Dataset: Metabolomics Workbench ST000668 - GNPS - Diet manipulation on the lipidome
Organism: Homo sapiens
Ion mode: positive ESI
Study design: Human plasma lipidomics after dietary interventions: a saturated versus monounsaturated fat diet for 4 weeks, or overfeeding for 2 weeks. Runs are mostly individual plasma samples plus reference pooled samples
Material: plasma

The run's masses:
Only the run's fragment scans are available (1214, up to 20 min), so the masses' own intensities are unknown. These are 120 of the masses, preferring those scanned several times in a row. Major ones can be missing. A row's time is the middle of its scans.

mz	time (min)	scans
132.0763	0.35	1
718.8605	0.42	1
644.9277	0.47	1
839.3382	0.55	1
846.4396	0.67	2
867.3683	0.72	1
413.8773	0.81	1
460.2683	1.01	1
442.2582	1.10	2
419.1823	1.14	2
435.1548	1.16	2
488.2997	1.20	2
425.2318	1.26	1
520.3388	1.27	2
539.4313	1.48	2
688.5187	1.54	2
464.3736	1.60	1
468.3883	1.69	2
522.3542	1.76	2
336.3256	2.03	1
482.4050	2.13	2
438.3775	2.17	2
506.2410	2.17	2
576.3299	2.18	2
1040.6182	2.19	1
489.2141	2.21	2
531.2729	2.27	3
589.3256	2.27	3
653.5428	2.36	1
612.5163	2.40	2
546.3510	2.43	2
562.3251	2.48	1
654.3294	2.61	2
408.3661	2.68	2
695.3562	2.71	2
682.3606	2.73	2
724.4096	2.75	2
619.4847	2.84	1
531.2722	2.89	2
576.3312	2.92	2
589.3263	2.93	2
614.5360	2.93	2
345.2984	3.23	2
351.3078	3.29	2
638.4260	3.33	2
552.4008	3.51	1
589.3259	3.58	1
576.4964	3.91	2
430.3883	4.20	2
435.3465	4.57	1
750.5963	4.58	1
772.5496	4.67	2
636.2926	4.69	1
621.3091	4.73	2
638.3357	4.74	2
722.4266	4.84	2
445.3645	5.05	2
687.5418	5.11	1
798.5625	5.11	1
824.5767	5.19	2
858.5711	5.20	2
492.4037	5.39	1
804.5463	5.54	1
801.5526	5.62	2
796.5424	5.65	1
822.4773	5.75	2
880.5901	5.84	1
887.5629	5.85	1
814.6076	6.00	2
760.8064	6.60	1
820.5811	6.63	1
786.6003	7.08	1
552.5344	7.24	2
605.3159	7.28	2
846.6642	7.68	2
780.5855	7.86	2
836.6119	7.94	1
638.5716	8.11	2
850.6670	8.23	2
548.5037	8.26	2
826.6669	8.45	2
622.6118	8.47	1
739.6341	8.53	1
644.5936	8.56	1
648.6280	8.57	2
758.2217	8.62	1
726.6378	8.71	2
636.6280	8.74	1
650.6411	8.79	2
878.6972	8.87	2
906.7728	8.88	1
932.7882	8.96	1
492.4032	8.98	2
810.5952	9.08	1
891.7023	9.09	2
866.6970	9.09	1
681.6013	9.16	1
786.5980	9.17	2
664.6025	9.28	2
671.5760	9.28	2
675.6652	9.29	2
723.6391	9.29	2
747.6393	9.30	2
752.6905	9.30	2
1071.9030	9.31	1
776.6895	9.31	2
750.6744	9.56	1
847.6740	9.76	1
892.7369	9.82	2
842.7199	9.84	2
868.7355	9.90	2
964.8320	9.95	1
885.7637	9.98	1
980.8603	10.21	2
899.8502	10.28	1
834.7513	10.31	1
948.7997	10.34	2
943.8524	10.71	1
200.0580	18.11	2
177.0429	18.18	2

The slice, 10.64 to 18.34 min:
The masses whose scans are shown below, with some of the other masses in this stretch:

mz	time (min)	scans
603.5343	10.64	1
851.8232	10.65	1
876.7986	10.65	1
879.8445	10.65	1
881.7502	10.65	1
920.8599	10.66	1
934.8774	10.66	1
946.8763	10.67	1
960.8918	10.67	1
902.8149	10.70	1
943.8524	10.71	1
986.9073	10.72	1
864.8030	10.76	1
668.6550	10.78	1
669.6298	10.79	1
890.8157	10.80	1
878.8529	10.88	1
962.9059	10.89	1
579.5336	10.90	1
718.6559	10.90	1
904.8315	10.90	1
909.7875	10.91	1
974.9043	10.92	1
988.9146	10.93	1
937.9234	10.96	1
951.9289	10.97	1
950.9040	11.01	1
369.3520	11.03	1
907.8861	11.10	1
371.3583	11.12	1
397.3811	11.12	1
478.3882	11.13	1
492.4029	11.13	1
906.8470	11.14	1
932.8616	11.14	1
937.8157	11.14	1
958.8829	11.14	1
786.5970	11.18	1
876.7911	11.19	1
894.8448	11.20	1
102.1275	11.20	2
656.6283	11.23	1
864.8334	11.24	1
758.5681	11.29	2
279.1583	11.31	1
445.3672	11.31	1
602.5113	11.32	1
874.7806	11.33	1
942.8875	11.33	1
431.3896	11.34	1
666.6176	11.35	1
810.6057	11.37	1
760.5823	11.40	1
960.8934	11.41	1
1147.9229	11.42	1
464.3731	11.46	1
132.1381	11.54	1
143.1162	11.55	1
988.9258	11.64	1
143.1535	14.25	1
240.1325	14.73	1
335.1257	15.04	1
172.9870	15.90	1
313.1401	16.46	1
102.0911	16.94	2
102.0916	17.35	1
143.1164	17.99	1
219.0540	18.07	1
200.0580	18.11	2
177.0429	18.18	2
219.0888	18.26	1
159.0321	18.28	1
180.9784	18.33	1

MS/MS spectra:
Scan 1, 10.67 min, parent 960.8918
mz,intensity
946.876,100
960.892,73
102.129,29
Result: Ion formula probably C61H118NO6+. Estimated probability 0.80.
Assigned peaks: 946.876: C60H116NO6+ (CH2 lost) | 960.892: C61H118NO6+ precursor

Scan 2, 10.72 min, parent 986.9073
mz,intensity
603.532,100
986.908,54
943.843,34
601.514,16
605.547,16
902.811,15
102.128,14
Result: Ion formula probably C63H120NO6+.
Assigned peaks: 603.532: C39H71O4+ | 605.547: C39H73O4+ | 902.811: C57H108NO6+ (C6H12 lost) | 986.908: C63H120NO6+ precursor

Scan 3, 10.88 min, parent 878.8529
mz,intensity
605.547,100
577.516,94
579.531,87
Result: Ion formula probably C56H112NO5+. A better scan would help confirm this.

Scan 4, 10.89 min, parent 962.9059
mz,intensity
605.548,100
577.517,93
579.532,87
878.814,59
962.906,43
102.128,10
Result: Ion formula C61H120NO6+; adduct and structure open. Estimated probability 0.98. Likely class: Glycerolipids.
Assigned peaks: 577.517: C37H69O4+ | 579.532: C37H71O4+ | 605.548: C39H73O4+ | 878.814: C55H108NO6+ (C6H12 lost) | 962.906: C61H120NO6+ precursor

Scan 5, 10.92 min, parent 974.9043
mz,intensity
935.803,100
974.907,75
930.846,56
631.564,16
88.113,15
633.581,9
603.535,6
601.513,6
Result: Ion formula C62H120NO6+; adduct and structure open. A better scan would help confirm this.

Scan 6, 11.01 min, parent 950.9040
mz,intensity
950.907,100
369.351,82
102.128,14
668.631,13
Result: Ion formula probably C60H120NO6+. A better scan would help confirm this. Estimated probability 0.72.
Assigned peaks: 369.351: C27H45+ | 950.907: C60H120NO6+ precursor

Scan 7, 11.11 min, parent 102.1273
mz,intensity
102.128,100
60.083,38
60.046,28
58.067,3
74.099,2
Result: Ion formula probably C6H16N+. Possibly formed in the source.

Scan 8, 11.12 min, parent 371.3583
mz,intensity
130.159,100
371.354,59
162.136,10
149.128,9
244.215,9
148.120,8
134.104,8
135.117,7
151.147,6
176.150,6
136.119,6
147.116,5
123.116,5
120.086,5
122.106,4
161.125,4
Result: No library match. No formula scored well. Low-mass fragments fit 149.128 C6H17N2O2+, 147.116 C11H15+, 135.117 C10H15+, 130.159 C8H20N+.

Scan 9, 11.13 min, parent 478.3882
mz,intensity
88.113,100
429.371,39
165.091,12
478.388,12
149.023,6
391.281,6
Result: Ion formula probably C29H52NO4+.

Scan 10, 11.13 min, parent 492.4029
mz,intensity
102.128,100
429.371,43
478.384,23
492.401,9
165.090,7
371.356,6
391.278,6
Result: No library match. Tentative formulas, best first: C30H54NO4+, score 0.63. The first would be C30H53NO4 as [M+H]+. If C30H54NO4+: fragments: 429.371 C29H49O2+, 102.128 C6H16N+.

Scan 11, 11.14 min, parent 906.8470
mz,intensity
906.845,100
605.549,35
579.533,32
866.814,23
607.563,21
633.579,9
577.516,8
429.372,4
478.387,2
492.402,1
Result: Ion formula C57H112NO6+; adduct and structure open. Estimated probability 1.00. Likely class: Glycerolipids.
Assigned peaks: 429.372: C29H49O2+ | 478.387: C29H52NO4+ | 492.402: C30H54NO4+ | 577.516: C37H69O4+ | 579.533: C37H71O4+ | 605.549: C39H73O4+ | 607.563: C39H75O4+ | 633.579: C41H77O4+ | 866.814: C54H108NO6+ (C3H4 lost) | 906.845: C57H112NO6+ precursor

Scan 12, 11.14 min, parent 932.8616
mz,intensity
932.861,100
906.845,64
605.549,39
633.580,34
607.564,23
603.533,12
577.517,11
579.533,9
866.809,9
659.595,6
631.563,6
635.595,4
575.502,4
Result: Ion formula C59H114NO6+; adduct and structure open. Estimated probability 0.97. Likely class: Glycerolipids.
Assigned peaks: 575.502: C37H67O4+ | 577.517: C37H69O4+ | 579.533: C37H71O4+ | 603.533: C39H71O4+ | 605.549: C39H73O4+ | 607.564: C39H75O4+ | 631.563: C41H75O4+ | 633.580: C41H77O4+ | 635.595: C41H79O4+ | 659.595: C43H79O4+ | 866.809: C58H106O4+• | 906.845: C57H112NO6+ (C2H2 lost) | 932.861: C59H114NO6+ precursor

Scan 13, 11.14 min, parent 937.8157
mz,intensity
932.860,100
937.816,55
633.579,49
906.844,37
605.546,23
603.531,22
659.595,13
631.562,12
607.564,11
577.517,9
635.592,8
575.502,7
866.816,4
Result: Ion formula probably C59H110NaO6+.

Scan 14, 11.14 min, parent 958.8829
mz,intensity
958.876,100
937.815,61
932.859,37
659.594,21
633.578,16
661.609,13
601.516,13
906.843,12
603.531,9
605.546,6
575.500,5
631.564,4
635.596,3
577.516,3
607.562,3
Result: Ion formula C61H116NO6+; adduct and structure open. Estimated probability 0.99. Likely class: Glycerolipids.
Assigned peaks: 575.500: C37H67O4+ | 577.516: C37H69O4+ | 601.516: C39H69O4+ | 603.531: C39H71O4+ | 607.562: C39H75O4+ | 631.564: C41H75O4+ | 633.578: C41H77O4+ | 635.596: C41H79O4+ | 659.594: C43H79O4+ | 661.609: C43H81O4+ | 906.843: C57H112NO6+ (C4H4 lost) | 932.859: C59H114NO6+ (C2H2 lost) | 958.876: C61H116NO6+ precursor

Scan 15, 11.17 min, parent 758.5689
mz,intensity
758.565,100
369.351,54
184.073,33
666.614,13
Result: Fragments are those of a phosphatidylcholine. Mass fits PC 34:2, C42H80NO8P, as [M+H]+.
Assigned peaks: 184.073: C5H15NO4P+ | 369.351: C27H45+ | 758.565: C42H81NO8P+ precursor

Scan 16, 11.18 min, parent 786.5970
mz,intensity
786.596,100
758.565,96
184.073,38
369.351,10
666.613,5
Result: Ion formula probably C44H85NO8P+. Estimated probability 0.88. Likely class: Glycerophospholipids.
Assigned peaks: 184.073: C5H15NO4P+ | 369.351: C27H45+ | 758.565: C42H81NO8P+ (C2H4 lost) | 786.596: C44H85NO8P+ precursor

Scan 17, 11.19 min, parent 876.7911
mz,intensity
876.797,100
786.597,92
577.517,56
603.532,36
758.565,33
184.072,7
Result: Ion formula probably C55H104NO6+. What was isolated is the M+2 isotope of that ion.

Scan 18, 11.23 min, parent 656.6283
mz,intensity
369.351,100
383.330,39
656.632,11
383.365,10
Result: C44H82NO2+; most likely C44H78O2 as [M+NH4]+. No structure assigned. A better scan would help confirm this. Estimated probability 0.81.
Assigned peaks: 369.351: C27H45+ | 383.365: C28H47+ | 656.632: C44H82NO2+ precursor

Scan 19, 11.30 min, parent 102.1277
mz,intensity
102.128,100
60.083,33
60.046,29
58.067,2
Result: Ion formula probably C6H16N+.

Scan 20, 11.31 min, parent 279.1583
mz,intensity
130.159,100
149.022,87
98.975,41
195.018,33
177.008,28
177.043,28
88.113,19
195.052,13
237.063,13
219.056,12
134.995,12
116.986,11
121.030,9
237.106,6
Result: Ion formula probably C16H23O4+. Much of the strong signal is not assigned to this ion.

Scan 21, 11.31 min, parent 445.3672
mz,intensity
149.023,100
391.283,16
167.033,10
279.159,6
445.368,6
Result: Ion formula probably C29H49O3+. Estimated probability 0.66.
Assigned peaks: 149.023: C8H5O3+ | 445.368: C29H49O3+ precursor

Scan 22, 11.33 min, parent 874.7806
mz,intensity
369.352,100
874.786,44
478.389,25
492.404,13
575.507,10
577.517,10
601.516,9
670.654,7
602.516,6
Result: Ion formula probably C55H104NO6+. Estimated probability 0.80. Likely class: Glycerolipids.
Assigned peaks: 369.352: C27H45+ | 478.389: C29H52NO4+ | 492.404: C30H54NO4+ | 575.507: C37H67O4+ | 577.517: C37H69O4+ | 601.516: C39H69O4+ | 602.516: C38H68NO4+ | 670.654: C45H84NO2+ | 874.786: C55H104NO6+ precursor

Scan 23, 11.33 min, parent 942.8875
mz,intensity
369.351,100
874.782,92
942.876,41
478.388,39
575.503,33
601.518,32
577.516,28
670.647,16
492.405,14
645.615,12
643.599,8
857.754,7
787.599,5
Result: Ion formula probably C61H116NO5+. This ion alone may not settle the call. Estimated probability 0.52.
Assigned peaks: 369.351: C27H45+ | 478.388: C29H52NO4+ | 492.405: C30H54NO4+ | 575.503: C37H67O4+ | 577.516: C37H69O4+ | 601.518: C39H69O4+ | 643.599: C43H79O3+ | 645.615: C43H81O3+ | 670.647: C45H84NO2+ | 942.876: C61H116NO5+ precursor

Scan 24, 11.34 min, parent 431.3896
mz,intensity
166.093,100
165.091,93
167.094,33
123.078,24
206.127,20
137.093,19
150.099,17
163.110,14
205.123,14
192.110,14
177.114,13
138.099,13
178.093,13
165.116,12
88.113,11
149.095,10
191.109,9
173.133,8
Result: Ion formula probably C29H51O2+.

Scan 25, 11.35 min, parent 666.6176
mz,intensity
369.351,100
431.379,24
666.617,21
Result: Ion formula C45H80NO2+; adduct and structure open. Estimated probability 1.00. Likely class: Steroids and steroid derivatives.
Assigned peaks: 369.351: C27H45+ | 431.379: C28H49NO2+• | 666.617: C45H80NO2+ precursor

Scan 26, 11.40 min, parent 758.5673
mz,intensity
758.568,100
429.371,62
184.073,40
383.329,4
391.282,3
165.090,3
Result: phosphatidylcholine; PC 34:2; C42H80NO8P; [M+H]+.
Assigned peaks: 165.090: C10H13O2+ | 184.073: C5H15NO4P+ | 383.329: C27H43O+ | 391.282: C24H39O4+ | 429.371: C29H49O2+ | 758.568: C42H81NO8P+ precursor

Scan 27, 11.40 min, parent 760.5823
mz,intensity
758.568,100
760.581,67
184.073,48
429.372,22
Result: Ion formula C42H83NO8P+; adduct and structure open.

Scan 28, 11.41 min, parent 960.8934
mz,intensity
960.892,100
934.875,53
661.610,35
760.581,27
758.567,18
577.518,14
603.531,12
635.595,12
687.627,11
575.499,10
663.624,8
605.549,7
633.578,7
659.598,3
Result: Ion formula C61H118NO6+; adduct and structure open. Estimated probability 0.93. Likely class: Glycerolipids.
Assigned peaks: 577.518: C37H69O4+ | 603.531: C39H71O4+ | 605.549: C39H73O4+ | 633.578: C41H77O4+ | 635.595: C41H79O4+ | 659.598: C43H79O4+ | 661.610: C43H81O4+ | 663.624: C43H83O4+ | 687.627: C45H83O4+ | 934.875: C59H116NO6+ (C2H2 lost) | 960.892: C61H118NO6+ precursor

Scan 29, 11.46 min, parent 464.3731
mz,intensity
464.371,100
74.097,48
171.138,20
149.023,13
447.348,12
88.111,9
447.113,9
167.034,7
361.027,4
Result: Ion formula probably C28H50NO4+. Estimated probability 0.87.
Assigned peaks: 74.097: C4H12N+ | 88.111: C5H14N+ | 149.023: C8H5O3+ | 167.034: C8H7O4+ | 171.138: C10H19O2+ | 447.348: C28H47O4+ (NH3 lost) | 464.371: C28H50NO4+ precursor

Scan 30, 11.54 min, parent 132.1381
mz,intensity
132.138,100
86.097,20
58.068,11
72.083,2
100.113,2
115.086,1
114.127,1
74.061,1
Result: Ion formula C7H18NO+; adduct and structure open. Estimated probability 0.99.
Assigned peaks: 74.061: C3H8NO+ (C4H10 lost) | 86.097: C5H12N+ (C2H6O lost) | 100.113: C6H14N+ (CH4O lost) | 114.127: C7H16N+ (H2O lost) | 132.138: C7H18NO+ precursor

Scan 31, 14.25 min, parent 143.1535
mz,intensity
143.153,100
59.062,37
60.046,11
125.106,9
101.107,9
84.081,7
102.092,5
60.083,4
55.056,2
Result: Ion formula probably C8H19N2+. This spectrum alone may not be enough to confirm it.

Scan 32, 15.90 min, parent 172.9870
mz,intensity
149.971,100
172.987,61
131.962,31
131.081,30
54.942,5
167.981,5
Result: Reads as inorganic or metal-containing ion. Estimated probability 0.80.

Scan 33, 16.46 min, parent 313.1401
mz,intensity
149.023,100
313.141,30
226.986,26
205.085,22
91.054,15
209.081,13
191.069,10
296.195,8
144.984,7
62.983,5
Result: Likely Benzyl butyl phthalate, CCCCOC(=O)c1ccccc1C(=O)OCc1ccccc1 or a close isomer (C19H20O4, [M+H]+). Estimated probability 0.89.
Structure candidates for C19H20O4 [M+H]+, most likely first: Benzyl butyl phthalate, CCCCOC(=O)c1ccccc1C(=O)OCc1ccccc1, p=0.43 | something else, p=0.57
Assigned peaks: 91.054: C7H7+ | 149.023: C8H5O3+ | 205.085: C12H13O3+ | 209.081: C11H13O4+ | 313.141: C19H21O4+ precursor

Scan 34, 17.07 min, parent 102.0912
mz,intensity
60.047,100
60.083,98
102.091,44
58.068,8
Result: Ion formula probably C5H12NO+.

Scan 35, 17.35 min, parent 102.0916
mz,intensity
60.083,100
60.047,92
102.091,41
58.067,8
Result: Ion formula probably C5H12NO+.

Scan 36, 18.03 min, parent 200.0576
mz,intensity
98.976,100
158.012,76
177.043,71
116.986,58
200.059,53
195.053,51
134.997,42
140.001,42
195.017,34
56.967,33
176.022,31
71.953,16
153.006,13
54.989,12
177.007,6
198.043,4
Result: Reads as calcium adduct ion (CaC7H14NO3+). Estimated probability 0.80.

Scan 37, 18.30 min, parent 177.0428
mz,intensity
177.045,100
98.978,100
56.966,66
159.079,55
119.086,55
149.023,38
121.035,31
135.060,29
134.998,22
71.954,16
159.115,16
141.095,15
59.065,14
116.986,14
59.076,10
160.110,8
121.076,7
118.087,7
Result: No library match. No formula scored well.

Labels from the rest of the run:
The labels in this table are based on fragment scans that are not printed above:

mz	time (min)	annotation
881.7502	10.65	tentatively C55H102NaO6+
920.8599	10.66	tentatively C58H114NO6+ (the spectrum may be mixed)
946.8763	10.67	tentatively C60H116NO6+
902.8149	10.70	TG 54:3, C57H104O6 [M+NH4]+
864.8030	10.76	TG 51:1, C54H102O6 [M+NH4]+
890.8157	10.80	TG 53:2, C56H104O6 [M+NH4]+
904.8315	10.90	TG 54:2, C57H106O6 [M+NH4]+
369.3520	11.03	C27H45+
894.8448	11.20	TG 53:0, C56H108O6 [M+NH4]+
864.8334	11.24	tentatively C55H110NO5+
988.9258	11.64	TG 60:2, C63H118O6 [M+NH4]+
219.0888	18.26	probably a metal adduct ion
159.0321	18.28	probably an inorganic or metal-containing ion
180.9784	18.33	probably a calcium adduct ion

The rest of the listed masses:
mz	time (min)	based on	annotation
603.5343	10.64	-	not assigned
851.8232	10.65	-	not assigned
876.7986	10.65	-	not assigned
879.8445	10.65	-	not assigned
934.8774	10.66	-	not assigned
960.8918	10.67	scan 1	tentatively C61H118NO6+
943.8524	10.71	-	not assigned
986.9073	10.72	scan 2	tentatively C63H120NO6+
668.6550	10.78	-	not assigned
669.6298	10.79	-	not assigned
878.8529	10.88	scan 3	tentatively C56H112NO5+
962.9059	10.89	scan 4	C61H120NO6+
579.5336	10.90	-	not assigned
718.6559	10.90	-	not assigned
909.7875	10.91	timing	probably [M+Na]+ of the molecule that gives 904.8315 (TG 54:2)
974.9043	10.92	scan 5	probably C62H120NO6+
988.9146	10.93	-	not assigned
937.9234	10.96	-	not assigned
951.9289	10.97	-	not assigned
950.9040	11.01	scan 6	tentatively C60H120NO6+
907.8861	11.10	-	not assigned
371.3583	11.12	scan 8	not assigned
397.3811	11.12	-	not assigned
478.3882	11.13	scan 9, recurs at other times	tentatively C29H52NO4+ (perhaps background, or a peak's tail)
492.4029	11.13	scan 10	not assigned
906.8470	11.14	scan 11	C57H112NO6+
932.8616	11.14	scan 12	C59H114NO6+
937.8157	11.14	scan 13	tentatively C59H110NaO6+
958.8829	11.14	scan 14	C61H116NO6+
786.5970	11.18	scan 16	tentatively C44H85NO8P+
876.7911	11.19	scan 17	perhaps an isotope peak of C55H104NO6+
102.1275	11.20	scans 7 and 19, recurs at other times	tentatively C6H16N+ (perhaps background, or a peak's tail)
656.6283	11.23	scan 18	probably C44H78O2 [M+NH4]+
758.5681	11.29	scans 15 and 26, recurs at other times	PC 34:2, C42H80NO8P [M+H]+ (perhaps background, or a peak's tail)
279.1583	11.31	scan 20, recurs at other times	tentatively C16H23O4+ (the spectrum may be mixed) (perhaps background, or a peak's tail)
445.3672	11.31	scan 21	tentatively C29H49O3+
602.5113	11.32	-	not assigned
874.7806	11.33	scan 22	tentatively C55H104NO6+
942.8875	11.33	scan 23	tentatively C61H116NO5+
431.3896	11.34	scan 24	tentatively C29H51O2+
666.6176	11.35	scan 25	C45H80NO2+
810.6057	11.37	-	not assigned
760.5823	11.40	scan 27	probably C42H83NO8P+
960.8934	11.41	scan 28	C61H118NO6+
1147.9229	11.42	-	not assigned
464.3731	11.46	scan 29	tentatively C28H50NO4+
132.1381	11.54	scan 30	C7H18NO+
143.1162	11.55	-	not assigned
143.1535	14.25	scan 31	tentatively C8H19N2+
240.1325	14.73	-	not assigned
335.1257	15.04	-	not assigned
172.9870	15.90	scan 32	probably an inorganic or metal-containing ion
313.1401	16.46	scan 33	likely Benzyl butyl phthalate or an isomer, C19H20O4 [M+H]+, usually a lab contaminant
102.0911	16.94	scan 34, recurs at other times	tentatively C5H12NO+ (perhaps background, or a peak's tail)
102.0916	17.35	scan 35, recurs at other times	tentatively C5H12NO+ (perhaps background, or a peak's tail)
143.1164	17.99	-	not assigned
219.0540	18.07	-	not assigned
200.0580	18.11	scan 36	probably a calcium adduct ion
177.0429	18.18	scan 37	not assigned

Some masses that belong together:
- At 10.90 min, 2 masses probably come from one molecule, TG 54:2 (C57H106O6): 904.8315 [M+NH4]+ and 909.7875 [M+Na]+.